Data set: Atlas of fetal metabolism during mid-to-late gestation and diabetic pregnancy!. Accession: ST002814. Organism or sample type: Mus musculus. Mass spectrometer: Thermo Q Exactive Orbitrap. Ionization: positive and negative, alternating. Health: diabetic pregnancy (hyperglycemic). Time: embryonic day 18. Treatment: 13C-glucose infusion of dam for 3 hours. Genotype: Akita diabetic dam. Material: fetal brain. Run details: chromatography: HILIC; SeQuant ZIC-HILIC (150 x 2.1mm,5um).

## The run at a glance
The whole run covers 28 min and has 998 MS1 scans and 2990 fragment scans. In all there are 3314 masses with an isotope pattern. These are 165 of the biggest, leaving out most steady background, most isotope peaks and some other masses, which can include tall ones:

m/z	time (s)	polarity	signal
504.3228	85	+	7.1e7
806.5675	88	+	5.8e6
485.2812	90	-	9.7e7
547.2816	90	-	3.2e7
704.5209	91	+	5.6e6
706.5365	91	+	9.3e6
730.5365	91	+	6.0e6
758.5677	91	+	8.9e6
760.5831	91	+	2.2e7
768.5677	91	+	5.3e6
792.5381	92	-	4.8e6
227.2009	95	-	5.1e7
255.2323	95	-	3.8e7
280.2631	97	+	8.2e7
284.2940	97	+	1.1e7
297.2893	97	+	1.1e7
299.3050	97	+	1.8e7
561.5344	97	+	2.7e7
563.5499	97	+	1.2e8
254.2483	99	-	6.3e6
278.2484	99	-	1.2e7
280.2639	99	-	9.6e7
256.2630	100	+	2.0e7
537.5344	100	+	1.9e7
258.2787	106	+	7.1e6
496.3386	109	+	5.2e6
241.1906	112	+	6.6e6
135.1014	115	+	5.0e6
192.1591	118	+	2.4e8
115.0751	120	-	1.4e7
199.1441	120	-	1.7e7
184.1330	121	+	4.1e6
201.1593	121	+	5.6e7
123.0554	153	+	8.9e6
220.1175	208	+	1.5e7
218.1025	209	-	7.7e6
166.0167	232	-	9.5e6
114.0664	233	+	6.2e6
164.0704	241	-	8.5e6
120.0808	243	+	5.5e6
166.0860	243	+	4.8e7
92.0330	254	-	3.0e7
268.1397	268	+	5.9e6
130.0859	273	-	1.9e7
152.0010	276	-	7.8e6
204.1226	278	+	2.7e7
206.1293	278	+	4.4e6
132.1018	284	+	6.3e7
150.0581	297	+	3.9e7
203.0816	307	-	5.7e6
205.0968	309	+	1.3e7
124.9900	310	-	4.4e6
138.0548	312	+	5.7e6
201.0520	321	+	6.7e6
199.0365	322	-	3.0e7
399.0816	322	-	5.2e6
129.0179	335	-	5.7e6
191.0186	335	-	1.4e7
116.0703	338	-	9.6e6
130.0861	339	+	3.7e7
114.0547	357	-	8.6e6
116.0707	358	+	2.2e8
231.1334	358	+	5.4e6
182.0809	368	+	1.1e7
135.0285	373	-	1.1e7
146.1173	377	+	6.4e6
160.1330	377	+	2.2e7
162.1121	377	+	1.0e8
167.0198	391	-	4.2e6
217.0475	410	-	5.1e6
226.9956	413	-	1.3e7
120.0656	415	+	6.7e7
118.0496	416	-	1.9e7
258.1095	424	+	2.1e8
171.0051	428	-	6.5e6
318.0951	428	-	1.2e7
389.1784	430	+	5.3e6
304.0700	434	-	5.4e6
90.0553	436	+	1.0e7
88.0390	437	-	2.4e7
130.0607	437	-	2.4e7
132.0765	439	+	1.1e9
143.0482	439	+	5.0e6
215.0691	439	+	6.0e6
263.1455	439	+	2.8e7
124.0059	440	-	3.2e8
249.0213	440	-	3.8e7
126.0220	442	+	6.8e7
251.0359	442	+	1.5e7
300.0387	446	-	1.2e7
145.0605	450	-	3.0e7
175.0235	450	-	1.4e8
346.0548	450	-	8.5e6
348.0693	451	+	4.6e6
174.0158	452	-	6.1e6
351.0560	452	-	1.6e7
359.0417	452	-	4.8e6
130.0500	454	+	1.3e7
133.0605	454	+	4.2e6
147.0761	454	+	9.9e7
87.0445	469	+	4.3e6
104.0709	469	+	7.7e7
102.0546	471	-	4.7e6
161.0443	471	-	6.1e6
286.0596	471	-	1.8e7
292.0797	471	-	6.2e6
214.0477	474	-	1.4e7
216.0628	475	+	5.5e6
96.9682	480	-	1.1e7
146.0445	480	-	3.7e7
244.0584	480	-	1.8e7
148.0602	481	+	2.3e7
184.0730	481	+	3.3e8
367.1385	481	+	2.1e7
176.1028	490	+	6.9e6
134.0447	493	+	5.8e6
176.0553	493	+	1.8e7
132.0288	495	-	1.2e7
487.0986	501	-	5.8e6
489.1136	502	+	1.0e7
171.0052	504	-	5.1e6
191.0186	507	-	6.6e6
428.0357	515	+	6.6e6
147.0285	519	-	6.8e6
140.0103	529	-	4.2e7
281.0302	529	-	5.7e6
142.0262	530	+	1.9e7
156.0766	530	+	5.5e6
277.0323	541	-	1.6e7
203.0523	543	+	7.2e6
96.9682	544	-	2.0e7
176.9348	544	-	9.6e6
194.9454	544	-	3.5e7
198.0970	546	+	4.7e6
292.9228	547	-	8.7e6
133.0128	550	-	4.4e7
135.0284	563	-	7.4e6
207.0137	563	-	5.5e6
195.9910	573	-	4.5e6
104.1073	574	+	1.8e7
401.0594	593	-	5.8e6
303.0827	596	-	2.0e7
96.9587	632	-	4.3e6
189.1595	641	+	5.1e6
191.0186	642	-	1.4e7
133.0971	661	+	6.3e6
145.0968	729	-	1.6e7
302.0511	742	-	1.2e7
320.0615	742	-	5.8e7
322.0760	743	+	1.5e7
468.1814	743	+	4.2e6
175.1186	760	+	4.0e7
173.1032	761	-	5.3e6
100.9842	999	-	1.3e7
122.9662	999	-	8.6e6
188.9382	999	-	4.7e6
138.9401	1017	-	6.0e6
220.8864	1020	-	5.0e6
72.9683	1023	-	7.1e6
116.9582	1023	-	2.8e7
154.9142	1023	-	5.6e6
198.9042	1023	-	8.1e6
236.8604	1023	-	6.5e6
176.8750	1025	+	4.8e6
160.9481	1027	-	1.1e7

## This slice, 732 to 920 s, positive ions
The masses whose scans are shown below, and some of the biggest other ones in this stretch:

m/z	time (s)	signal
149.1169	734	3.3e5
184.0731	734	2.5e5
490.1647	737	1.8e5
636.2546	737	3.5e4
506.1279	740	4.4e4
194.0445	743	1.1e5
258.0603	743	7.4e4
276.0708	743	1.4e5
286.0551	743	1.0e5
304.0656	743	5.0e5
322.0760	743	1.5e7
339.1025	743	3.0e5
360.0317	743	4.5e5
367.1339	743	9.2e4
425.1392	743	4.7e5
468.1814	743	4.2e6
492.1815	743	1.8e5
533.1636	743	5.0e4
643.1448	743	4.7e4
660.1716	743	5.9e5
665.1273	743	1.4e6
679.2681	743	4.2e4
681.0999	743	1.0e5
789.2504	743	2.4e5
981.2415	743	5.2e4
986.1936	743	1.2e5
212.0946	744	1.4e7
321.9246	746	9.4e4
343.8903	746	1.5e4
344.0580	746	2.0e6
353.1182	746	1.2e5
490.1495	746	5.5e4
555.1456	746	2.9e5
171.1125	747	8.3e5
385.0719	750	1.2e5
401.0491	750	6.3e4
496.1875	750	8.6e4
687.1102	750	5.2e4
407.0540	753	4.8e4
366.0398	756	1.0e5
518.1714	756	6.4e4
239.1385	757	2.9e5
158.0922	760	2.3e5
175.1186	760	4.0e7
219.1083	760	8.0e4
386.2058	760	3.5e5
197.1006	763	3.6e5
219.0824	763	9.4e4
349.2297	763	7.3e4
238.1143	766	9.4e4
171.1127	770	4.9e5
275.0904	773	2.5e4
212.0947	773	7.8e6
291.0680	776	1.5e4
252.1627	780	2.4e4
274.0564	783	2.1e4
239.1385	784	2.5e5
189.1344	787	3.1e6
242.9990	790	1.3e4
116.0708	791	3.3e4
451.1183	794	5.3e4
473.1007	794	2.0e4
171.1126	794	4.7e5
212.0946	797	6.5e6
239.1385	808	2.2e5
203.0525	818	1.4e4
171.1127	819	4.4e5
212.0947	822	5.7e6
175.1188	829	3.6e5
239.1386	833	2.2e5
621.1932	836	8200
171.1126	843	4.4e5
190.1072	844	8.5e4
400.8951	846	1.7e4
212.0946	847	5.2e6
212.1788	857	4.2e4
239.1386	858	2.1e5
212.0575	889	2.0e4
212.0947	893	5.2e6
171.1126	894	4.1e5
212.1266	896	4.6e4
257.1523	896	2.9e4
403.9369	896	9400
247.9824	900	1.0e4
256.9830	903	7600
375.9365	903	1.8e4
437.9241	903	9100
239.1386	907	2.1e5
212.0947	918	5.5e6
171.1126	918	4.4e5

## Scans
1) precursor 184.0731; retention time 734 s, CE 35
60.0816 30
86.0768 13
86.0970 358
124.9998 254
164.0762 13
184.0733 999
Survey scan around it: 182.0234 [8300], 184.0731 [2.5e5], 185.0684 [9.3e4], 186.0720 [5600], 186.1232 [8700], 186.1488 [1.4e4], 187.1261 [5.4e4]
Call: [M]+ of C5H15NO4P: Phosphocholine, C[N+](C)(C)CCOP(=O)([O-])O. (p = 0.96).
Fragment ions: 60.0816 C3H10N+ protonated trimethylamine; 86.0970 C5H12N+ (H3PO4 lost); 124.9998 C2H6O4P+ (C3H9N lost); 184.0733 C5H15NO4P+ (precursor)
Chance of each structure for C5H14NO4P [M]+: Phosphocholine, C[N+](C)(C)CCOP(=O)([O-])O: 96%; not listed: 4%

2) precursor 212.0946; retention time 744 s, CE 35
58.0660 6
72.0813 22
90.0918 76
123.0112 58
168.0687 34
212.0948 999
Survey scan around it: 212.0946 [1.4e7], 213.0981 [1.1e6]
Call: Ion formula C7H18NO4S+; adduct and structure open. (p = 1.00). Class: Organic sulfonic acids and derivatives.
Fragment ions: 58.0660 C3H8N+; 72.0813 C4H10N+; 90.0918 C4H12NO+; 123.0112 C3H7O3S+ (C4H11NO lost); 168.0687 C5H14NO3S+ (C2H4O lost); 212.0948 C7H18NO4S+ (precursor)

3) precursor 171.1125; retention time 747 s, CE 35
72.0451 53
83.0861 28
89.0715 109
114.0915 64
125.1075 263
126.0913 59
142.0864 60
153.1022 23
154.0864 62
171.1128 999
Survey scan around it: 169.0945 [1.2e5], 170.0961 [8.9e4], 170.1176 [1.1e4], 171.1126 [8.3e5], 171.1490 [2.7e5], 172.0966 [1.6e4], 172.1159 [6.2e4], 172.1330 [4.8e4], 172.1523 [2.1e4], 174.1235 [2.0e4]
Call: Ion formula C8H15N2O2+; adduct and structure open. (p = 0.99).
Fragment ions: 72.0451 C3H6NO+ (C5H9NO lost); 83.0861 C6H11+ (C2H4N2O2 lost); 89.0715 C3H9N2O+ (C5H6O lost); 114.0915 C6H12NO+ (C2H3NO lost); 125.1075 C7H13N2+ (CH2O2 lost); 126.0913 C7H12NO+ (CH3NO lost); 142.0864 C7H12NO2+ (CH3N lost); 153.1022 C8H13N2O+ (H2O lost); 154.0864 C8H12NO2+ (NH3 lost); 171.1128 C8H15N2O2+ (precursor)

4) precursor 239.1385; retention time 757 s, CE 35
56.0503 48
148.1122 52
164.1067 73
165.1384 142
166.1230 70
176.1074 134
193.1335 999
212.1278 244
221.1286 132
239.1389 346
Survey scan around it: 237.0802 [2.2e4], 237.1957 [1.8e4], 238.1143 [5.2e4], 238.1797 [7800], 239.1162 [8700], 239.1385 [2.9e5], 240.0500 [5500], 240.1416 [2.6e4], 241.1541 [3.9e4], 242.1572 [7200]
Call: Ion formula C12H19N2O3+; adduct and structure open. (p = 0.98). Class: Carboxylic acids and derivatives.
Fragment ions: 56.0503 C3H6N+; 148.1122 C10H14N+ (C2H5NO3 lost); 164.1067 C10H14NO+ (C2H5NO2 lost); 165.1384 C10H17N2+ (C2H2O3 lost); 166.1230 C10H16NO+ (C2H3NO2 lost); 176.1074 C11H14NO+ (CH5NO2 lost); 193.1335 C11H17N2O+ (CH2O2 lost); 212.1278 C11H18NO3+ (HCN lost); 221.1286 C12H17N2O2+ (H2O lost); 239.1389 C12H19N2O3+ (precursor)
Chance of each structure for C12H18N2O3 [M+H]+: O=C(O)C1C2CNCC(C2)C2CCCC(=O)N21: 4%; 2-amino-6-(2-formyl-5-methylpyrrol-1-yl)hexanoic acid, Cc1ccc(C=O)n1CCCCC(N)C(=O)O (in silico): 4%; O=C(O)C1CC2(CN1)CC1(CCCC1)NC2=O: 3%; not listed: 89%

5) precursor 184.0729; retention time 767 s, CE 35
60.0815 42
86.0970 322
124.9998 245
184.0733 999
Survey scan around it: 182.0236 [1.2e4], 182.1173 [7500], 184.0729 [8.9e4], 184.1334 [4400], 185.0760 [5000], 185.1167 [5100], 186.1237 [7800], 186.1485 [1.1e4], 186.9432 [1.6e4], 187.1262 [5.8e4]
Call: [M]+ of C5H15NO4P: Phosphocholine, C[N+](C)(C)CCOP(=O)([O-])O. (p = 0.96).
Fragment ions: 60.0815 C3H10N+ protonated trimethylamine; 86.0970 C5H12N+ (H3PO4 lost); 124.9998 C2H6O4P+ (C3H9N lost); 184.0733 C5H15NO4P+ (precursor)
Chance of each structure for C5H14NO4P [M]+: Phosphocholine, C[N+](C)(C)CCOP(=O)([O-])O: 96%; not listed: 4%

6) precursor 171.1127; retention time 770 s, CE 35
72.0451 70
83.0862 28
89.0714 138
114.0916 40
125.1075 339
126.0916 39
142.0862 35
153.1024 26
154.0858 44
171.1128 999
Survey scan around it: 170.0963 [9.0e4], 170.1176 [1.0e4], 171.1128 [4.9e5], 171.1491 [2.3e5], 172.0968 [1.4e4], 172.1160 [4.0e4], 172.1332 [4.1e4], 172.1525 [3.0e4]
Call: Ion formula C8H15N2O2+; adduct and structure open. (p = 0.99).
Fragment ions: 72.0451 C3H6NO+ (C5H9NO lost); 83.0862 C6H11+ (C2H4N2O2 lost); 89.0714 C3H9N2O+ (C5H6O lost); 114.0916 C6H12NO+ (C2H3NO lost); 125.1075 C7H13N2+ (CH2O2 lost); 126.0916 C7H12NO+ (CH3NO lost); 142.0862 C7H12NO2+ (CH3N lost); 153.1024 C8H13N2O+ (H2O lost); 154.0858 C8H12NO2+ (NH3 lost); 171.1128 C8H15N2O2+ (precursor)
Chance of each structure for C8H14N2O2 [M+H]+: 1,5-diazecane-2,6-dione, O=C1CCCCNC(=O)CCN1: 10%; not listed: 90%

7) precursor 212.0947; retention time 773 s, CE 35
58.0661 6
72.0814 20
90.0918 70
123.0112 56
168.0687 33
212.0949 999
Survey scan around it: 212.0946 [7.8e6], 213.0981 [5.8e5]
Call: Ion formula C7H18NO4S+; adduct and structure open. (p = 1.00). Class: Organic sulfonic acids and derivatives.
Fragment ions: 58.0661 C3H8N+; 72.0814 C4H10N+; 90.0918 C4H12NO+; 123.0112 C3H7O3S+ (C4H11NO lost); 168.0687 C5H14NO3S+ (C2H4O lost); 212.0949 C7H18NO4S+ (precursor)

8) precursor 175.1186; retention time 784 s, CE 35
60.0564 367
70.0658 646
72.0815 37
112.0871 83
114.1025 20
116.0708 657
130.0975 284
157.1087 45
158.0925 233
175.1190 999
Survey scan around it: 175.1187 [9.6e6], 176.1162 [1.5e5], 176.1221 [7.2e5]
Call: Arginine, C6H14N4O2, [M+H]+, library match (level 2). SMILES N=C(N)NCCCC(N)C(=O)O. (Organic acids and derivatives > Carboxylic acids and derivatives).
Fragment ions: 70.0658 C4H8N+; 72.0815 C4H10N+; 112.0871 C5H10N3+ (CH5NO2 lost); 114.1025 C5H12N3+ (CH3NO2 lost); 116.0708 C5H10NO2+ (CH5N3 lost); 130.0975 C5H12N3O+ (CH3NO lost); 157.1087 C6H13N4O+ (H2O lost); 158.0925 C6H12N3O2+ (NH3 lost); 175.1190 C6H15N4O2+ (precursor)

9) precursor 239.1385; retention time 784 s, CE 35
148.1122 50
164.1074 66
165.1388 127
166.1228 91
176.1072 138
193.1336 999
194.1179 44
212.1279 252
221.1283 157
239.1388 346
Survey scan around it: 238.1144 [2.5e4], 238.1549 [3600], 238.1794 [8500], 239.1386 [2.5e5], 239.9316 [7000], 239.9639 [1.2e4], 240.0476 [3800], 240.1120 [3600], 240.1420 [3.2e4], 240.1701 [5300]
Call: Ion formula C12H19N2O3+; adduct and structure open. (p = 0.98). Class: Carboxylic acids and derivatives.
Fragment ions: 148.1122 C10H14N+ (C2H5NO3 lost); 164.1074 C10H14NO+ (C2H5NO2 lost); 165.1388 C10H17N2+ (C2H2O3 lost); 166.1228 C10H16NO+ (C2H3NO2 lost); 176.1072 C11H14NO+ (CH5NO2 lost); 193.1336 C11H17N2O+ (CH2O2 lost); 194.1179 C11H16NO2+ (CH3NO lost); 212.1279 C11H18NO3+ (HCN lost); 221.1283 C12H17N2O2+ (H2O lost); 239.1388 C12H19N2O3+ (precursor)
Chance of each structure for C12H18N2O3 [M+H]+: O=C(O)C1C2CNCC(C2)C2CCCC(=O)N21: 4%; 2-amino-6-(2-formyl-5-methylpyrrol-1-yl)hexanoic acid, Cc1ccc(C=O)n1CCCCC(N)C(=O)O (in silico): 4%; O=C(O)C1CC2(CN1)CC1(CCCC1)NC2=O: 3%; not listed: 89%

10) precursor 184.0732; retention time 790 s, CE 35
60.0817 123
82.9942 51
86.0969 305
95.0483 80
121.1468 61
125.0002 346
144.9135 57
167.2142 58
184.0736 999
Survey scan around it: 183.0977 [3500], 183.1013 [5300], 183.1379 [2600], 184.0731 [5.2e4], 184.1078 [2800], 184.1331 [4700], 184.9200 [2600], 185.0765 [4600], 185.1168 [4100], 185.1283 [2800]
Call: Ion formula C5H15NO4P+; adduct and structure open. (p = 0.99).
Fragment ions: 60.0817 C3H10N+; 86.0969 C5H12N+ (H3PO4 lost); 125.0002 C2H6O4P+ (C3H9N lost); 184.0736 C5H15NO4P+ (precursor)

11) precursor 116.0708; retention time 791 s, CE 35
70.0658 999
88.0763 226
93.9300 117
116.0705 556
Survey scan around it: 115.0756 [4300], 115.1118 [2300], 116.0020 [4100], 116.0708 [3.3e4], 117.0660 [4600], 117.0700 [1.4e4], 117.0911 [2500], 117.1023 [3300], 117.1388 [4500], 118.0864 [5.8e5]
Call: Likely formula C5H9NO2 ([M+H]+, ion C5H10NO2+). (p = 0.72). Class: Carboxylic acids and derivatives.
Fragment ions: 70.0658 C4H8N+ (CH2O2 lost); 88.0763 C4H10NO+ (CO lost); 116.0705 C5H10NO2+ (precursor)
Chance of each structure for C5H9NO2 [M+H]+: Proline, O=C(O)C1CCCN1: 27%; not listed: 73%

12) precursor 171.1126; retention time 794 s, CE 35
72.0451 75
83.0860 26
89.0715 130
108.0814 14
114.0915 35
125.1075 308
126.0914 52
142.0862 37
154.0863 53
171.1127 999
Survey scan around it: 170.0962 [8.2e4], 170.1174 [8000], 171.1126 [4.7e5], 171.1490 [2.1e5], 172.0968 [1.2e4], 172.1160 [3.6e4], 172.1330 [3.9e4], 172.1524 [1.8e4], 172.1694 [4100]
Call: Ion formula C8H15N2O2+; adduct and structure open. (p = 0.99).
Fragment ions: 72.0451 C3H6NO+ (C5H9NO lost); 83.0860 C6H11+ (C2H4N2O2 lost); 89.0715 C3H9N2O+ (C5H6O lost); 108.0814 C7H10N+ (CH5NO2 lost); 114.0915 C6H12NO+ (C2H3NO lost); 125.1075 C7H13N2+ (CH2O2 lost); 126.0914 C7H12NO+ (CH3NO lost); 142.0862 C7H12NO2+ (CH3N lost); 154.0863 C8H12NO2+ (NH3 lost); 171.1127 C8H15N2O2+ (precursor)
Chance of each structure for C8H14N2O2 [M+H]+: 1,5-diazecane-2,6-dione, O=C1CCCCNC(=O)CCN1: 10%; not listed: 90%

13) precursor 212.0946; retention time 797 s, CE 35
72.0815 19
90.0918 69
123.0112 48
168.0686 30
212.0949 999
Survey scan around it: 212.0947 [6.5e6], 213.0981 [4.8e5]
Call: Ion formula C7H18NO4S+; adduct and structure open. (p = 1.00). Class: Organic sulfonic acids and derivatives.
Fragment ions: 72.0815 C4H10N+; 90.0918 C4H12NO+; 123.0112 C3H7O3S+ (C4H11NO lost); 168.0686 C5H14NO3S+ (C2H4O lost); 212.0949 C7H18NO4S+ (precursor)

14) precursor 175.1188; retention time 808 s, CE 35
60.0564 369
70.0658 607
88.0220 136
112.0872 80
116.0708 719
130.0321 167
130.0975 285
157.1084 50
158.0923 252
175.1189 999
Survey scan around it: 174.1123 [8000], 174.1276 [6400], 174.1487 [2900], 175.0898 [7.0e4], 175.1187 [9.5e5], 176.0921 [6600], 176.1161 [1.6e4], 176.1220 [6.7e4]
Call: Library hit: Arginine; C6H14N4O2; [M+H]+; N=C(N)NCCCC(N)C(=O)O. Belongs to Organic acids and derivatives / Carboxylic acids and derivatives.
Fragment ions: 70.0658 C4H8N+; 112.0872 C5H10N3+ (CH5NO2 lost); 116.0708 C5H10NO2+ (CH5N3 lost); 130.0975 C5H12N3O+ (CH3NO lost); 157.1084 C6H13N4O+ (H2O lost); 158.0923 C6H12N3O2+ (NH3 lost); 175.1189 C6H15N4O2+ (precursor)

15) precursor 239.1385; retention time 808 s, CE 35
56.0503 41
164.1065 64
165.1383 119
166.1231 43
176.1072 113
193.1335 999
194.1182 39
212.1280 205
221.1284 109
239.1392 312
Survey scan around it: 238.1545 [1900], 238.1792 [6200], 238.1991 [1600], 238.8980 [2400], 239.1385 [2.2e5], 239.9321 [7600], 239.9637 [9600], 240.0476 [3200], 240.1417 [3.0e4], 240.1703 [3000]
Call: Ion formula C12H19N2O3+; adduct and structure open. (p = 0.98). Class: Carboxylic acids and derivatives.
Fragment ions: 56.0503 C3H6N+; 164.1065 C10H14NO+ (C2H5NO2 lost); 165.1383 C10H17N2+ (C2H2O3 lost); 166.1231 C10H16NO+ (C2H3NO2 lost); 176.1072 C11H14NO+ (CH5NO2 lost); 193.1335 C11H17N2O+ (CH2O2 lost); 212.1280 C11H18NO3+ (HCN lost); 221.1284 C12H17N2O2+ (H2O lost); 239.1392 C12H19N2O3+ (precursor)
Chance of each structure for C12H18N2O3 [M+H]+: O=C(O)C1C2CNCC(C2)C2CCCC(=O)N21: 4%; 2-amino-6-(2-formyl-5-methylpyrrol-1-yl)hexanoic acid, Cc1ccc(C=O)n1CCCCC(N)C(=O)O (in silico): 4%; O=C(O)C1CC2(CN1)CC1(CCCC1)NC2=O: 3%; not listed: 89%

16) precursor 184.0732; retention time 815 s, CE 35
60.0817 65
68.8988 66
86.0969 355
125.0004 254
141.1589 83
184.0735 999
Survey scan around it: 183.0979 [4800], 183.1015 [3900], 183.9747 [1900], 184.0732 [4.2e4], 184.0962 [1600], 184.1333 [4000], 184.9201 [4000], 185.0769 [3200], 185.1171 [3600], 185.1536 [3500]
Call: Ion formula C5H15NO4P+; adduct and structure open. (p = 1.00). Class: Organic phosphoric acids and derivatives.
Fragment ions: 60.0817 C3H10N+; 86.0969 C5H12N+ (H3PO4 lost); 125.0004 C2H6O4P+ (C3H9N lost); 184.0735 C5H15NO4P+ (precursor)

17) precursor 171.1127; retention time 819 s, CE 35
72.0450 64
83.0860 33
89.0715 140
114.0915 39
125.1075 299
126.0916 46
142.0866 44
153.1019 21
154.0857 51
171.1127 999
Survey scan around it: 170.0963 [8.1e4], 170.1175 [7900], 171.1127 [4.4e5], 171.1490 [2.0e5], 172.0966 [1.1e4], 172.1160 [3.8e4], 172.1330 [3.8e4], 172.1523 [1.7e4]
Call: Ion formula C8H15N2O2+; adduct and structure open. (p = 0.99).
Fragment ions: 72.0450 C3H6NO+ (C5H9NO lost); 83.0860 C6H11+ (C2H4N2O2 lost); 89.0715 C3H9N2O+ (C5H6O lost); 114.0915 C6H12NO+ (C2H3NO lost); 125.1075 C7H13N2+ (CH2O2 lost); 126.0916 C7H12NO+ (CH3NO lost); 142.0866 C7H12NO2+ (CH3N lost); 153.1019 C8H13N2O+ (H2O lost); 154.0857 C8H12NO2+ (NH3 lost); 171.1127 C8H15N2O2+ (precursor)
Chance of each structure for C8H14N2O2 [M+H]+: 1,5-diazecane-2,6-dione, O=C1CCCCNC(=O)CCN1: 10%; not listed: 90%

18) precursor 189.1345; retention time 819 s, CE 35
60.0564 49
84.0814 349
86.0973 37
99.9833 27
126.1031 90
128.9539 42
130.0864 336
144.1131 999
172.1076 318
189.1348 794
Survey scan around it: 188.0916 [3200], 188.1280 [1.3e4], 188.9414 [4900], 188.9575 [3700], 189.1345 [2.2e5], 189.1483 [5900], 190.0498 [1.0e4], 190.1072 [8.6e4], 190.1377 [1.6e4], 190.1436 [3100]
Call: [M+H]+ of Homoarginine (C7H16N4O2); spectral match. N=C(N)NCCCCC(N)C(=O)O. Compound class: Carboxylic acids and derivatives.
Fragment ions: 84.0814 C5H10N+; 86.0973 C5H12N+; 126.1031 C6H12N3+ (CH5NO2 lost); 130.0864 C6H12NO2+ (CH5N3 lost); 144.1131 C6H14N3O+ (CH3NO lost); 172.1076 C7H14N3O2+ (NH3 lost); 189.1348 C7H17N4O2+ (precursor)

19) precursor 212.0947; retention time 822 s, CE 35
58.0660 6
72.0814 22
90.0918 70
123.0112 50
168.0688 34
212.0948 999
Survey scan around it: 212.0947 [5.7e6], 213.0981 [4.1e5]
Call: Ion formula C7H18NO4S+; adduct and structure open. (p = 1.00). Class: Organic sulfonic acids and derivatives.
Fragment ions: 58.0660 C3H8N+; 72.0814 C4H10N+; 90.0918 C4H12NO+; 123.0112 C3H7O3S+ (C4H11NO lost); 168.0688 C5H14NO3S+ (C2H4O lost); 212.0948 C7H18NO4S+ (precursor)

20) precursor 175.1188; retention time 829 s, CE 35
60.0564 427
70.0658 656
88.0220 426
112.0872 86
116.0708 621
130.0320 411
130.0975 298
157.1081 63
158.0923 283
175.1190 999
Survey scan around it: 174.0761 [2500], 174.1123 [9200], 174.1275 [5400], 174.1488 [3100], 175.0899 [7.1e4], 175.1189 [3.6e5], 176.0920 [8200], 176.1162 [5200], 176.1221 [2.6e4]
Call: Tentative: Arginine (C6H14N4O2, [M+H]+), N=C(N)NCCCC(N)C(=O)O, or a close isomer. Compound class: Carboxylic acids and derivatives.
Fragment ions: 70.0658 C4H8N+; 112.0872 C5H10N3+ (CH5NO2 lost); 116.0708 C5H10NO2+ (CH5N3 lost); 130.0975 C5H12N3O+ (CH3NO lost); 157.1081 C6H13N4O+ (H2O lost); 158.0923 C6H12N3O2+ (NH3 lost); 175.1190 C6H15N4O2+ (precursor)

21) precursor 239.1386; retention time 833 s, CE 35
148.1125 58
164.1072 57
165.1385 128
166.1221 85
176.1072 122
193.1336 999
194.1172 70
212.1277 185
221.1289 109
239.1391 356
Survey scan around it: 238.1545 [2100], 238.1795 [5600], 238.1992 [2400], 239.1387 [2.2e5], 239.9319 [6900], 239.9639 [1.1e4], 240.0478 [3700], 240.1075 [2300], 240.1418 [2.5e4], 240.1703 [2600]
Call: Ion formula C12H19N2O3+; adduct and structure open. (p = 0.98). Class: Carboxylic acids and derivatives.
Fragment ions: 148.1125 C10H14N+ (C2H5NO3 lost); 164.1072 C10H14NO+ (C2H5NO2 lost); 165.1385 C10H17N2+ (C2H2O3 lost); 166.1221 C10H16NO+ (C2H3NO2 lost); 176.1072 C11H14NO+ (CH5NO2 lost); 193.1336 C11H17N2O+ (CH2O2 lost); 194.1172 C11H16NO2+ (CH3NO lost); 212.1277 C11H18NO3+ (HCN lost); 221.1289 C12H17N2O2+ (H2O lost); 239.1391 C12H19N2O3+ (precursor)
Chance of each structure for C12H18N2O3 [M+H]+: O=C(O)C1C2CNCC(C2)C2CCCC(=O)N21: 4%; 2-amino-6-(2-formyl-5-methylpyrrol-1-yl)hexanoic acid, Cc1ccc(C=O)n1CCCCC(N)C(=O)O (in silico): 4%; O=C(O)C1CC2(CN1)CC1(CCCC1)NC2=O: 3%; not listed: 89%

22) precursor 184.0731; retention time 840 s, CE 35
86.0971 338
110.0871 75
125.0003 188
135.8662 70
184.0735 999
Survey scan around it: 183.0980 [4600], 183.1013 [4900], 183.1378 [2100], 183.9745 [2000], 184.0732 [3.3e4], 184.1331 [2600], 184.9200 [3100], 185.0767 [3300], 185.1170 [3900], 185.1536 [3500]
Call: Ion formula C5H15NO4P+; adduct and structure open. (p = 0.92). Class: Organic phosphoric acids and derivatives.
Fragment ions: 86.0971 C5H12N+ (H3PO4 lost); 125.0003 C2H6O4P+ (C3H9N lost); 184.0735 C5H15NO4P+ (precursor)

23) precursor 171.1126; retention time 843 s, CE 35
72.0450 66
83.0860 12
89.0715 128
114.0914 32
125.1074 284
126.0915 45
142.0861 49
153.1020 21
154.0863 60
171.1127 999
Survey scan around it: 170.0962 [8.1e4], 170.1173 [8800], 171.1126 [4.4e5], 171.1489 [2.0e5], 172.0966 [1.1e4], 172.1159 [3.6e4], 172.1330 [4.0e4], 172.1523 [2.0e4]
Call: Ion formula C8H15N2O2+; adduct and structure open. (p = 0.99).
Fragment ions: 72.0450 C3H6NO+ (C5H9NO lost); 83.0860 C6H11+ (C2H4N2O2 lost); 89.0715 C3H9N2O+ (C5H6O lost); 114.0914 C6H12NO+ (C2H3NO lost); 125.1074 C7H13N2+ (CH2O2 lost); 126.0915 C7H12NO+ (CH3NO lost); 142.0861 C7H12NO2+ (CH3N lost); 153.1020 C8H13N2O+ (H2O lost); 154.0863 C8H12NO2+ (NH3 lost); 171.1127 C8H15N2O2+ (precursor)
Chance of each structure for C8H14N2O2 [M+H]+: 1,5-diazecane-2,6-dione, O=C1CCCCNC(=O)CCN1: 10%; not listed: 90%

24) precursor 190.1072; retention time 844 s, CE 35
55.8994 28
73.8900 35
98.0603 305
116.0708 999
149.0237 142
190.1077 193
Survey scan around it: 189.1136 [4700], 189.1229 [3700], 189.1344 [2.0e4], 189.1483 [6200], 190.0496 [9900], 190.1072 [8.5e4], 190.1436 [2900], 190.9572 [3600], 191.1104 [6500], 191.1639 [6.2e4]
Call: Ion formula C8H16NO4+; adduct and structure open. (p = 1.00). Class: Carboxylic acids and derivatives.
Fragment ions: 98.0603 C5H8NO+ (C3H8O3 lost); 116.0708 C5H10NO2+ (C3H6O2 lost); 190.1077 C8H16NO4+ (precursor)

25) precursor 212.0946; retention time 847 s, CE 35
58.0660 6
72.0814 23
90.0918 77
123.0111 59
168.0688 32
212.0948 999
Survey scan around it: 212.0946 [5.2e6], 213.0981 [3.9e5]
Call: Ion formula C7H18NO4S+; adduct and structure open. (p = 1.00). Class: Organic sulfonic acids and derivatives.
Fragment ions: 58.0660 C3H8N+; 72.0814 C4H10N+; 90.0918 C4H12NO+; 123.0111 C3H7O3S+ (C4H11NO lost); 168.0688 C5H14NO3S+ (C2H4O lost); 212.0948 C7H18NO4S+ (precursor)

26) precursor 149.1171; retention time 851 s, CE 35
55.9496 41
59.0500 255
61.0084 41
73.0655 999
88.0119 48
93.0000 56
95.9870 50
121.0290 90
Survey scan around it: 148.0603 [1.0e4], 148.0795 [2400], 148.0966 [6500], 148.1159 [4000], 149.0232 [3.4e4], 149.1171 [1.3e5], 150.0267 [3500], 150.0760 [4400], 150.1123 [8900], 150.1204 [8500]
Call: Likely formula C7H16O3 ([M+H]+, ion C7H17O3+). (p = 0.98). Class: Organooxygen compounds.
Fragment ions: 59.0500 C3H7O+ (C4H10O2 lost); 73.0655 C4H9O+ (C3H8O2 lost)
Chance of each structure for C7H16O3 [M+H]+: 1-(1-methoxypropan-2-yloxy)propan-2-ol, COCC(C)OCC(C)O: 21%; 2-(2-methoxypropoxy)propan-1-ol, COC(C)COC(C)CO: 3%; not listed: 76%

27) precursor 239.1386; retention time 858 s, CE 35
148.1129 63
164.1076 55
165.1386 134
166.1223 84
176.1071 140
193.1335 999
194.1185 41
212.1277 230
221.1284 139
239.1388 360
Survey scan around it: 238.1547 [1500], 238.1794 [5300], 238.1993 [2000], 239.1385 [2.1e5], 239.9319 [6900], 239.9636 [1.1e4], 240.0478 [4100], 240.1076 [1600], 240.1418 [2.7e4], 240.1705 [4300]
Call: Ion formula C12H19N2O3+; adduct and structure open. (p = 0.98). Class: Carboxylic acids and derivatives.
Fragment ions: 148.1129 C10H14N+ (C2H5NO3 lost); 164.1076 C10H14NO+ (C2H5NO2 lost); 165.1386 C10H17N2+ (C2H2O3 lost); 166.1223 C10H16NO+ (C2H3NO2 lost); 176.1071 C11H14NO+ (CH5NO2 lost); 193.1335 C11H17N2O+ (CH2O2 lost); 194.1185 C11H16NO2+ (CH3NO lost); 212.1277 C11H18NO3+ (HCN lost); 221.1284 C12H17N2O2+ (H2O lost); 239.1388 C12H19N2O3+ (precursor)
Chance of each structure for C12H18N2O3 [M+H]+: O=C(O)C1C2CNCC(C2)C2CCCC(=O)N21: 4%; 2-amino-6-(2-formyl-5-methylpyrrol-1-yl)hexanoic acid, Cc1ccc(C=O)n1CCCCC(N)C(=O)O (in silico): 4%; O=C(O)C1CC2(CN1)CC1(CCCC1)NC2=O: 3%; not listed: 89%

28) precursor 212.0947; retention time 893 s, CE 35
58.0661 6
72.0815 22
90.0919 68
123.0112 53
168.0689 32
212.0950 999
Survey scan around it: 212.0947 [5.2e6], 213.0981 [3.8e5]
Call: Ion formula C7H18NO4S+; adduct and structure open. (p = 1.00). Class: Organic sulfonic acids and derivatives.
Fragment ions: 58.0661 C3H8N+; 72.0815 C4H10N+; 90.0919 C4H12NO+; 123.0112 C3H7O3S+ (C4H11NO lost); 168.0689 C5H14NO3S+ (C2H4O lost); 212.0950 C7H18NO4S+ (precursor)

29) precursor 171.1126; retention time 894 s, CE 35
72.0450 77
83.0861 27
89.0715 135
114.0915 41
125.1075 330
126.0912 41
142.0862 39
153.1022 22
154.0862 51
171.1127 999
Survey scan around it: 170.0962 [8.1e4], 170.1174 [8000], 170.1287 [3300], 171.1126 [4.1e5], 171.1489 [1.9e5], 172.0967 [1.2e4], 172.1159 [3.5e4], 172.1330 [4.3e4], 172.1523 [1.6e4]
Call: Ion formula C8H15N2O2+; adduct and structure open. (p = 0.99).
Fragment ions: 72.0450 C3H6NO+ (C5H9NO lost); 83.0861 C6H11+ (C2H4N2O2 lost); 89.0715 C3H9N2O+ (C5H6O lost); 114.0915 C6H12NO+ (C2H3NO lost); 125.1075 C7H13N2+ (CH2O2 lost); 126.0912 C7H12NO+ (CH3NO lost); 142.0862 C7H12NO2+ (CH3N lost); 153.1022 C8H13N2O+ (H2O lost); 154.0862 C8H12NO2+ (NH3 lost); 171.1127 C8H15N2O2+ (precursor)
Chance of each structure for C8H14N2O2 [M+H]+: 1,5-diazecane-2,6-dione, O=C1CCCCNC(=O)CCN1: 10%; not listed: 90%

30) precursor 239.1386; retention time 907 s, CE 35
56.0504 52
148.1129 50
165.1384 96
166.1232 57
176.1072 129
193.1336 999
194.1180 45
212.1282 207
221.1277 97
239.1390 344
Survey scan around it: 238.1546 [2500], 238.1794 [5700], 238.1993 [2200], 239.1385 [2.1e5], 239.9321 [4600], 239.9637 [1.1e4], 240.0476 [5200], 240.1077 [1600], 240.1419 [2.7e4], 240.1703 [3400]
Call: Ion formula C12H19N2O3+; adduct and structure open. (p = 0.98). Class: Carboxylic acids and derivatives.
Fragment ions: 56.0504 C3H6N+; 148.1129 C10H14N+ (C2H5NO3 lost); 165.1384 C10H17N2+ (C2H2O3 lost); 166.1232 C10H16NO+ (C2H3NO2 lost); 176.1072 C11H14NO+ (CH5NO2 lost); 193.1336 C11H17N2O+ (CH2O2 lost); 194.1180 C11H16NO2+ (CH3NO lost); 212.1282 C11H18NO3+ (HCN lost); 221.1277 C12H17N2O2+ (H2O lost); 239.1390 C12H19N2O3+ (precursor)
Chance of each structure for C12H18N2O3 [M+H]+: O=C(O)C1C2CNCC(C2)C2CCCC(=O)N21: 4%; 2-amino-6-(2-formyl-5-methylpyrrol-1-yl)hexanoic acid, Cc1ccc(C=O)n1CCCCC(N)C(=O)O (in silico): 4%; O=C(O)C1CC2(CN1)CC1(CCCC1)NC2=O: 3%; not listed: 89%

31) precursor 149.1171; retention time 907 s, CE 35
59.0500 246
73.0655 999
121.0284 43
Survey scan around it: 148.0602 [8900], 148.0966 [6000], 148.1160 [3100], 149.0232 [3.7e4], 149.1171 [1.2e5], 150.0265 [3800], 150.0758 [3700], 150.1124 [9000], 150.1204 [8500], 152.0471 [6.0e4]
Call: Likely formula C7H16O3 ([M+H]+, ion C7H17O3+). (p = 0.98). Class: Organooxygen compounds.
Fragment ions: 59.0500 C3H7O+ (C4H10O2 lost); 73.0655 C4H9O+ (C3H8O2 lost)
Chance of each structure for C7H16O3 [M+H]+: 1-(1-methoxypropan-2-yloxy)propan-2-ol, COCC(C)OCC(C)O: 21%; 2-(2-methoxypropoxy)propan-1-ol, COC(C)COC(C)CO: 3%; not listed: 76%

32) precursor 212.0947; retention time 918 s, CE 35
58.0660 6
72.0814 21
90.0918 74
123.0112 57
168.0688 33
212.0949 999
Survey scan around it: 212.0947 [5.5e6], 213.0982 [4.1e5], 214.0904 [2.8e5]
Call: Ion formula C7H18NO4S+; adduct and structure open. (p = 1.00). Class: Organic sulfonic acids and derivatives.
Fragment ions: 58.0660 C3H8N+; 72.0814 C4H10N+; 90.0918 C4H12NO+; 123.0112 C3H7O3S+ (C4H11NO lost); 168.0688 C5H14NO3S+ (C2H4O lost); 212.0949 C7H18NO4S+ (precursor)

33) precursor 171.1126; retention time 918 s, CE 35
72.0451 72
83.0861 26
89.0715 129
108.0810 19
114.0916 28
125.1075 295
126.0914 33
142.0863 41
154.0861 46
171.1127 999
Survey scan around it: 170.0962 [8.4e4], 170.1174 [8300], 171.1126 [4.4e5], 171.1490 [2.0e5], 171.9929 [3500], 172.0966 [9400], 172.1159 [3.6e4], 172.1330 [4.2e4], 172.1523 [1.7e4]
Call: Ion formula C8H15N2O2+; adduct and structure open. (p = 0.99).
Fragment ions: 72.0451 C3H6NO+ (C5H9NO lost); 83.0861 C6H11+ (C2H4N2O2 lost); 89.0715 C3H9N2O+ (C5H6O lost); 108.0810 C7H10N+ (CH5NO2 lost); 114.0916 C6H12NO+ (C2H3NO lost); 125.1075 C7H13N2+ (CH2O2 lost); 126.0914 C7H12NO+ (CH3NO lost); 142.0863 C7H12NO2+ (CH3N lost); 154.0861 C8H12NO2+ (NH3 lost); 171.1127 C8H15N2O2+ (precursor)
Chance of each structure for C8H14N2O2 [M+H]+: 1,5-diazecane-2,6-dione, O=C1CCCCNC(=O)CCN1: 10%; not listed: 90%

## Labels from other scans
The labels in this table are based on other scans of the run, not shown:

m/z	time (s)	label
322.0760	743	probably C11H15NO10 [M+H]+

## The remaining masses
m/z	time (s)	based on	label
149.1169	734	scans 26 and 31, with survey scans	probably an isotope peak of 147.1125, and not the ion that its scan alone suggests
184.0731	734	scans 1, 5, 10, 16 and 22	Phosphocholine, C5H15NO4P [M]+
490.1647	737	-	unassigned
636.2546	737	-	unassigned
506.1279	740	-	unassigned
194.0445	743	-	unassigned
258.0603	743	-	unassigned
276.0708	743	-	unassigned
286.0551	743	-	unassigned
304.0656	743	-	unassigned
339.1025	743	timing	probably [M+NH4]+ of the molecule that gives 322.0760 (C11H15NO10)
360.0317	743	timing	probably [M+K]+ of the molecule that gives 322.0760 (C11H15NO10)
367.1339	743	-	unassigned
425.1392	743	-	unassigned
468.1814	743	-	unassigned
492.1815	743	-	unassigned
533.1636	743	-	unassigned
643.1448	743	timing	probably [2M+H]+ of the molecule that gives 322.0760 (C11H15NO10)
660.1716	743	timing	probably [2M+NH4]+ of the molecule that gives 322.0760 (C11H15NO10)
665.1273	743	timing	probably [2M+Na]+ of the molecule that gives 322.0760 (C11H15NO10)
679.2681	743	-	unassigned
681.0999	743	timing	probably [2M+K]+ of the molecule that gives 322.0760 (C11H15NO10)
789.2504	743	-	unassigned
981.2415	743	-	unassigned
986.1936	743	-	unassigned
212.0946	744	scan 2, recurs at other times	C7H18NO4S+ (perhaps background, or a peak's tail)
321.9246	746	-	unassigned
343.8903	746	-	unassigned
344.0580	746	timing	probably [M+Na]+ of the molecule that gives 322.0760 (C11H15NO10)
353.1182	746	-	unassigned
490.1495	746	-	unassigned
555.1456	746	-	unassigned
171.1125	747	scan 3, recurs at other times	C8H15N2O2+ (perhaps background, or a peak's tail)
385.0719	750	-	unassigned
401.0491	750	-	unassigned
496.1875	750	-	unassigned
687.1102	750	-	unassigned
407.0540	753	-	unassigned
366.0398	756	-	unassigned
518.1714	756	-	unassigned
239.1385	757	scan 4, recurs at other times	C12H19N2O3+ (perhaps background, or a peak's tail)
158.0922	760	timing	probably [M+H-NH3]+ of the molecule that gives 175.1186 (putatively Arginine)
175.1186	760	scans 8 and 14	putatively Arginine, C6H14N4O2 [M+H]+
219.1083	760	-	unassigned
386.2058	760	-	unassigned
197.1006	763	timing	probably [M+Na]+ of the molecule that gives 175.1186 (putatively Arginine)
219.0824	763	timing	probably [M+2Na-H]+ of the molecule that gives 175.1186 (putatively Arginine)
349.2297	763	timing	probably [2M+H]+ of the molecule that gives 175.1186 (putatively Arginine)
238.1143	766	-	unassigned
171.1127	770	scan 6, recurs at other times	C8H15N2O2+ (perhaps background, or a peak's tail)
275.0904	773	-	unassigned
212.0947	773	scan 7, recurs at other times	C7H18NO4S+ (perhaps background, or a peak's tail)
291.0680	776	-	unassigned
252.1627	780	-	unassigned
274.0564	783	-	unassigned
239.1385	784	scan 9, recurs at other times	C12H19N2O3+ (perhaps background, or a peak's tail)
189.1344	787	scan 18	putatively Homoarginine, C7H16N4O2 [M+H]+
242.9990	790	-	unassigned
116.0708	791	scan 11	probably C5H9NO2 [M+H]+
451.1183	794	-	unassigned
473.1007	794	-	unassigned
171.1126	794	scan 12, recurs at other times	C8H15N2O2+ (perhaps background, or a peak's tail)
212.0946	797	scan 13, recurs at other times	C7H18NO4S+ (perhaps background, or a peak's tail)
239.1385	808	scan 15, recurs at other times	C12H19N2O3+ (perhaps background, or a peak's tail)
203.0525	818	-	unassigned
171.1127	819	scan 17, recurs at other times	C8H15N2O2+ (perhaps background, or a peak's tail)
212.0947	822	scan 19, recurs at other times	C7H18NO4S+ (perhaps background, or a peak's tail)
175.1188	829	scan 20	tentatively Arginine or an isomer, C6H14N4O2 [M+H]+
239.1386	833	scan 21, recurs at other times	C12H19N2O3+ (perhaps background, or a peak's tail)
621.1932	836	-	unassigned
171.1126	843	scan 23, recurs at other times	C8H15N2O2+ (perhaps background, or a peak's tail)
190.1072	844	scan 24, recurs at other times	C8H16NO4+ (perhaps background, or a peak's tail)
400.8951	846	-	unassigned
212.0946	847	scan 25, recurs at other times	C7H18NO4S+ (perhaps background, or a peak's tail)
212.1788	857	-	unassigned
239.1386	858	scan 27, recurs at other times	C12H19N2O3+ (perhaps background, or a peak's tail)
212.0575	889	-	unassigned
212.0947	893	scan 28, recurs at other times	C7H18NO4S+ (perhaps background, or a peak's tail)
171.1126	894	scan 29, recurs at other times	C8H15N2O2+ (perhaps background, or a peak's tail)
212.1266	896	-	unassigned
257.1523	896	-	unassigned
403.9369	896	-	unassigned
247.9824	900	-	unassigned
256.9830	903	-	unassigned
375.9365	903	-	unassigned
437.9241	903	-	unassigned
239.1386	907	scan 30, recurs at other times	C12H19N2O3+ (perhaps background, or a peak's tail)
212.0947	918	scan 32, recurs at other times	C7H18NO4S+ (perhaps background, or a peak's tail)
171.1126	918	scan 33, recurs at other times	C8H15N2O2+ (perhaps background, or a peak's tail)

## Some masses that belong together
- At 743 s, 8 masses probably come from one molecule, C11H15NO10: 322.0760 [M+H]+, 344.0580 [M+Na]+, 339.1025 [M+NH4]+, 360.0317 [M+K]+, 643.1448 [2M+H]+, 665.1273 [2M+Na]+, 660.1716 [2M+NH4]+ and 681.0999 [2M+K]+.
- At 760 s, 5 masses probably come from one molecule, putatively Arginine (C6H14N4O2): 175.1186 [M+H]+, 197.1006 [M+Na]+, 219.0824 [M+2Na-H]+, 349.2297 [2M+H]+ and 158.0922 [M+H-NH3]+.